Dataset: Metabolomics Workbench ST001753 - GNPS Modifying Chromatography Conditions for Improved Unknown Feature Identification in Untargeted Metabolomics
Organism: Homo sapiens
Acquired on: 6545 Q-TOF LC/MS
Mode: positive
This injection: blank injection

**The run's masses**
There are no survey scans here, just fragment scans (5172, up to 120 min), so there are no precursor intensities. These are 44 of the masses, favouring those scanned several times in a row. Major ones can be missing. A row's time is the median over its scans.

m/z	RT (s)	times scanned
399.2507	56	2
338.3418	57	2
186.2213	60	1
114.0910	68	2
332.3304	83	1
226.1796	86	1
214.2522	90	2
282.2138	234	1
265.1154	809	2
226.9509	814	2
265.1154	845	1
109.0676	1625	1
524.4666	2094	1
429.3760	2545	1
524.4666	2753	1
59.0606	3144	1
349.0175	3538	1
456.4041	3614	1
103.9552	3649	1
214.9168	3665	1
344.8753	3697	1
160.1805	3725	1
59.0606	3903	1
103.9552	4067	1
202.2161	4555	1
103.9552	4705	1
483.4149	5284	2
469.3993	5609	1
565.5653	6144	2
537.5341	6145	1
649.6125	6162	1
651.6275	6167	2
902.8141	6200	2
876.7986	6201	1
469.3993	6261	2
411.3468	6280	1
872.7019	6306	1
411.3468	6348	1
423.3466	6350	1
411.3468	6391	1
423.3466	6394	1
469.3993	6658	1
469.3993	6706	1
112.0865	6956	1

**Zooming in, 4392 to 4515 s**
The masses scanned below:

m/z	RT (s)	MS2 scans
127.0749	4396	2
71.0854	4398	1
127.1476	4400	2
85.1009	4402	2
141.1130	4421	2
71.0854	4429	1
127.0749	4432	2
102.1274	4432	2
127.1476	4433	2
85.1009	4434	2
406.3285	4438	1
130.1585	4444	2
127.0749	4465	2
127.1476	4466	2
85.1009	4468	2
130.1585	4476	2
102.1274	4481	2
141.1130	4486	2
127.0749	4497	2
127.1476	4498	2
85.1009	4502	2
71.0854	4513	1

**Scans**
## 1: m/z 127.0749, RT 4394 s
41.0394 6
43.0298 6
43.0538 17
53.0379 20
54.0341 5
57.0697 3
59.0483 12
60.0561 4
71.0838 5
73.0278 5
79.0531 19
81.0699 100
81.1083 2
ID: Likely formula C7H10O2 ([M+H]+, ion C7H11O2+). Confidence 0.89.
Annotated peaks: 81.0699 C6H9+ (CH2O2 lost); 73.0278 C3H5O2+ (C4H6 lost); 59.0483 C3H7O+ (C4H4O lost); 53.0379 C4H5+ (C3H6O2 lost); 43.0538 C3H7+ (C4H4O2 lost); 41.0394 C3H5+ (C4H6O2 lost)

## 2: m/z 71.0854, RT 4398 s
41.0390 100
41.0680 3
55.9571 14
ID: Composition C5H11+; not identified further. Confidence 0.99.
Annotated peaks: 41.0390 C3H5+ (C2H6 lost)

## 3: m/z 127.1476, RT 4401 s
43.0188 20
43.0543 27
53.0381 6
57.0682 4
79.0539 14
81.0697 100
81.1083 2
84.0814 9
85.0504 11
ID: Ion formula probably C9H19+. This spectrum alone may not be enough to confirm it. Much of the strong signal is not assigned to this ion.

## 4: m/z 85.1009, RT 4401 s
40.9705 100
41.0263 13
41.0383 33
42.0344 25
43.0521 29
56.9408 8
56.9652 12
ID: Composition C6H13+; not identified further. Much of the strong signal is not assigned to this ion.

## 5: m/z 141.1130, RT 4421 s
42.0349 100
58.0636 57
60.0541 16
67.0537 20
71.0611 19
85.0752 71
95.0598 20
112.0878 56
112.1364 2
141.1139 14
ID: [M+H]+ of C6H12N4, probably Methenamine, C1N2CN3CN1CN(C2)C3. Confidence 0.89.
Annotated peaks: 141.1139 precursor; 112.0878 C5H10N3+ (CH3N lost); 95.0598 C5H7N2+ (CH6N2 lost); 85.0752 C4H9N2+ (C2H4N2 lost); 71.0611 C3H7N2+ (C3H6N2 lost); 42.0349 C2H4N+ (C4H9N3 lost)
Ranked candidates for C6H12N4 [M+H]+: 89% Methenamine, C1N2CN3CN1CN(C2)C3; 11% something else

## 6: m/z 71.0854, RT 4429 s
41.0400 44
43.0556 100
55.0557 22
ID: Composition C5H11+; not identified further. May be an in-source fragment.

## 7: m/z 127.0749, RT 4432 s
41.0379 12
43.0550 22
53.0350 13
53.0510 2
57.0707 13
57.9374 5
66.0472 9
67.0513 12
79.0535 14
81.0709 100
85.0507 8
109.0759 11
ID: Likely formula C7H10O2 ([M+H]+, ion C7H11O2+). Confidence 0.89.
Annotated peaks: 81.0709 C6H9+ (CH2O2 lost); 79.0535 C6H7+ (CH4O2 lost); 57.0707 C4H9+ (C3H2O2 lost); 43.0550 C3H7+ (C4H4O2 lost); 41.0379 C3H5+ (C4H6O2 lost)

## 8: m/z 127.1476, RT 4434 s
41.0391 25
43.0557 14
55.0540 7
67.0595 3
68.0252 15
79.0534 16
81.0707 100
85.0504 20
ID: Ion formula probably C9H19+. This spectrum alone may not be enough to confirm it. Much of the strong signal is not assigned to this ion.

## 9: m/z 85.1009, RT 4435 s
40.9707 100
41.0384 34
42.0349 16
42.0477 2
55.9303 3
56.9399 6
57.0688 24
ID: Composition C6H13+; not identified further. Much of the strong signal is not assigned to this ion.

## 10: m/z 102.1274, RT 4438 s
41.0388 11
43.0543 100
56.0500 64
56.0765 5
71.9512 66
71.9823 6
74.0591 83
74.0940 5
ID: Composition C6H16N+; not identified further.

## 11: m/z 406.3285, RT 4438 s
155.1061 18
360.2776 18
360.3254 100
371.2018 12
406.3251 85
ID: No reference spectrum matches. Tentative formulas, best first: C25H44NO3+ 0.50. Precursor loses CH2O2 to 360.3254.

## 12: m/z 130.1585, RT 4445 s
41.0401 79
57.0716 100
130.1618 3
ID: Composition C8H20N+; not identified further. This scan alone may not settle the call. Much of the strong signal is not assigned to this ion.

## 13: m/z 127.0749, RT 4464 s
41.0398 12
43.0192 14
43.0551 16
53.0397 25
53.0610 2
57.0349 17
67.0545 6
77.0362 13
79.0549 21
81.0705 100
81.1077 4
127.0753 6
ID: Likely formula C7H10O2 ([M+H]+, ion C7H11O2+). Confidence 0.89.
Annotated peaks: 127.0753 precursor; 81.0705 C6H9+ (CH2O2 lost); 79.0549 C6H7+ (CH4O2 lost); 67.0545 C5H7+ (C2H4O2 lost); 53.0397 C4H5+ (C3H6O2 lost); 43.0551 C3H7+ (C4H4O2 lost)

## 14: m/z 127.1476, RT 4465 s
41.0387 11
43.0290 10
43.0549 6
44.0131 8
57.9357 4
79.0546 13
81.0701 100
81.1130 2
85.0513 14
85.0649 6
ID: Ion formula probably C9H19+. This spectrum alone may not be enough to confirm it. Much of the strong signal is not assigned to this ion.

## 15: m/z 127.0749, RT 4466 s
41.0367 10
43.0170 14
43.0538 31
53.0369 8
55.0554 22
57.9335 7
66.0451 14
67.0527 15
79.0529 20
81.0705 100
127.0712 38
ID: Ion formula probably C7H11O2+. This spectrum alone may not be enough to confirm it. Confidence 0.75.
Annotated peaks: 81.0705 C6H9+ (CH2O2 lost); 43.0538 C3H7+ (C4H4O2 lost); 43.0170 C2H3O+ (C5H8O lost)

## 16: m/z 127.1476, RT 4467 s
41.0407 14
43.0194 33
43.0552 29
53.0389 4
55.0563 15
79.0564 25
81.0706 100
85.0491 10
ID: Ion formula probably C9H19+. This spectrum alone may not be enough to confirm it. Much of the strong signal is not assigned to this ion.

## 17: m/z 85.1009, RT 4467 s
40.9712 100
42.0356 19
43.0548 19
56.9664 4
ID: Ion formula probably C6H13+. Much of the strong signal is not assigned to this ion.

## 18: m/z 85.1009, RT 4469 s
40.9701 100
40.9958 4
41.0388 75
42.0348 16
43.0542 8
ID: Composition C6H13+; not identified further. Much of the strong signal is not assigned to this ion.

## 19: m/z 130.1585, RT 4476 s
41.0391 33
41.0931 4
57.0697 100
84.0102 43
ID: Composition C8H20N+; not identified further. Confidence 1.00.
Annotated peaks: 57.0697 C4H9+ (C4H11N lost); 41.0391 C3H5+

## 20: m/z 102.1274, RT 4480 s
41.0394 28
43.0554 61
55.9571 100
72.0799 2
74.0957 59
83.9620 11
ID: Composition C6H16N+; not identified further. Confidence 1.00. Class: Organonitrogen compounds.
Annotated peaks: 74.0957 C4H12N+ (C2H4 lost); 43.0554 C3H7+ (C3H9N lost); 41.0394 C3H5+

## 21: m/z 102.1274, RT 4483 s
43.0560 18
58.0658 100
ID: Likely formula C6H15N ([M+H]+, ion C6H16N+). This scan alone may not settle the call. Confidence 0.92.
Annotated peaks: 58.0658 C3H8N+ (C3H8 lost)
Ranked candidates for C6H15N [M+H]+: 34% hexylamine, CCCCCCN; 66% something else

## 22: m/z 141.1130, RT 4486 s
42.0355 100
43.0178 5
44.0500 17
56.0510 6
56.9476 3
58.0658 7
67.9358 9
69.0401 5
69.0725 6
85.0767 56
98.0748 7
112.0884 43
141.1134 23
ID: Composition C6H13N4+; not identified further. Another ion of the same compound would help confirm this.

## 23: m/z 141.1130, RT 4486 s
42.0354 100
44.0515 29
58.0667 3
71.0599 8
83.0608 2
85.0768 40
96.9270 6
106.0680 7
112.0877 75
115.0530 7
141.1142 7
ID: Ion formula probably C6H13N4+. Another ion of the same compound would help confirm this. Much of the strong signal is not assigned to this ion.

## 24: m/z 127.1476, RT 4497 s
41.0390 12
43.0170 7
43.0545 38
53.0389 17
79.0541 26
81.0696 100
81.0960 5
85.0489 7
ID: Composition C9H19+; not identified further. Much of the strong signal is not assigned to this ion.

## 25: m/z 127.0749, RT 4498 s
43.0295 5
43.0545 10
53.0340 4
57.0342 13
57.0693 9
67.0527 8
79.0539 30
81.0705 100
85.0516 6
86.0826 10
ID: Likely formula C7H10O2 ([M+H]+, ion C7H11O2+). Confidence 0.88.
Annotated peaks: 81.0705 C6H9+ (CH2O2 lost); 79.0539 C6H7+ (CH4O2 lost); 57.0693 C4H9+ (C3H2O2 lost); 57.0342 C3H5O+ (C4H6O lost); 43.0545 C3H7+ (C4H4O2 lost)

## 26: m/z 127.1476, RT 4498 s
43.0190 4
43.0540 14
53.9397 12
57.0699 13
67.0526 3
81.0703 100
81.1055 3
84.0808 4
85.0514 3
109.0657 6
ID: Ion formula probably C9H19+. This spectrum alone may not be enough to confirm it. Much of the strong signal is not assigned to this ion.

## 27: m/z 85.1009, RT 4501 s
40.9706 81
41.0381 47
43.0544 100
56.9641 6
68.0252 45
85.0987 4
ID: Ion formula probably C6H13+. Confidence 0.59.
Annotated peaks: 43.0544 C3H7+ (C3H6 lost); 41.0381 C3H5+ (C3H8 lost)

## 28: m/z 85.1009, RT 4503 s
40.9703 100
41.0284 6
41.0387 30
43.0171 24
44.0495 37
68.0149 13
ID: Composition C6H13+; not identified further. Much of the strong signal is not assigned to this ion.

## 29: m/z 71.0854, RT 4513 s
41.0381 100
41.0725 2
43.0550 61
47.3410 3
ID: Composition C5H11+; not identified further. Confidence 1.00.
Annotated peaks: 43.0550 C3H7+ (C2H4 lost); 41.0381 C3H5+ (C2H6 lost)

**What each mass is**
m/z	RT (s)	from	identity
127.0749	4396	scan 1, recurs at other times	probably C7H10O2 [M+H]+ (perhaps background, or a peak's tail)
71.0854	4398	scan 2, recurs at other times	C5H11+ (perhaps background, or a peak's tail)
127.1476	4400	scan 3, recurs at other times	tentatively C9H19+ (the spectrum may be mixed) (perhaps background, or a peak's tail)
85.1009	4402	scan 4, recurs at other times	probably C6H13+ (the spectrum may be mixed) (perhaps background, or a peak's tail)
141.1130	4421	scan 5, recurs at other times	likely Methenamine, C6H12N4 [M+H]+, usually a lab contaminant (perhaps background, or a peak's tail)
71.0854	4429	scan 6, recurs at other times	probably C5H11+ (perhaps background, or a peak's tail)
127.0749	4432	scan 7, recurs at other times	probably C7H10O2 [M+H]+ (perhaps background, or a peak's tail)
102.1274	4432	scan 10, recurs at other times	probably C6H16N+ (perhaps background, or a peak's tail)
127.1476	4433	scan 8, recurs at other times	tentatively C9H19+ (the spectrum may be mixed) (perhaps background, or a peak's tail)
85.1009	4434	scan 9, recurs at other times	probably C6H13+ (the spectrum may be mixed) (perhaps background, or a peak's tail)
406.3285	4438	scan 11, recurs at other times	unknown (perhaps background, or a peak's tail)
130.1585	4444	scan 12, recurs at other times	probably C8H20N+ (the spectrum may be mixed) (perhaps background, or a peak's tail)
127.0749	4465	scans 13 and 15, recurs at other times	probably C7H10O2 [M+H]+ (perhaps background, or a peak's tail)
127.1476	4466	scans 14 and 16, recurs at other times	tentatively C9H19+ (the spectrum may be mixed) (perhaps background, or a peak's tail)
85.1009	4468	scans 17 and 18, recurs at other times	tentatively C6H13+ (the spectrum may be mixed) (perhaps background, or a peak's tail)
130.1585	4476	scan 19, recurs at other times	C8H20N+ (perhaps background, or a peak's tail)
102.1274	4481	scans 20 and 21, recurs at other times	probably C6H15N [M+H]+ (perhaps background, or a peak's tail)
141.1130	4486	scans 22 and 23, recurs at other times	probably C6H13N4+ (perhaps background, or a peak's tail)
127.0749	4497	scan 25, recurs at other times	probably C7H10O2 [M+H]+ (perhaps background, or a peak's tail)
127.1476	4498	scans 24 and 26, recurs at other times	probably C9H19+ (the spectrum may be mixed) (perhaps background, or a peak's tail)
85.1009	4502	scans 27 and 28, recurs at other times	tentatively C6H13+ (perhaps background, or a peak's tail)
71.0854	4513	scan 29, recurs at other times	C5H11+ (perhaps background, or a peak's tail)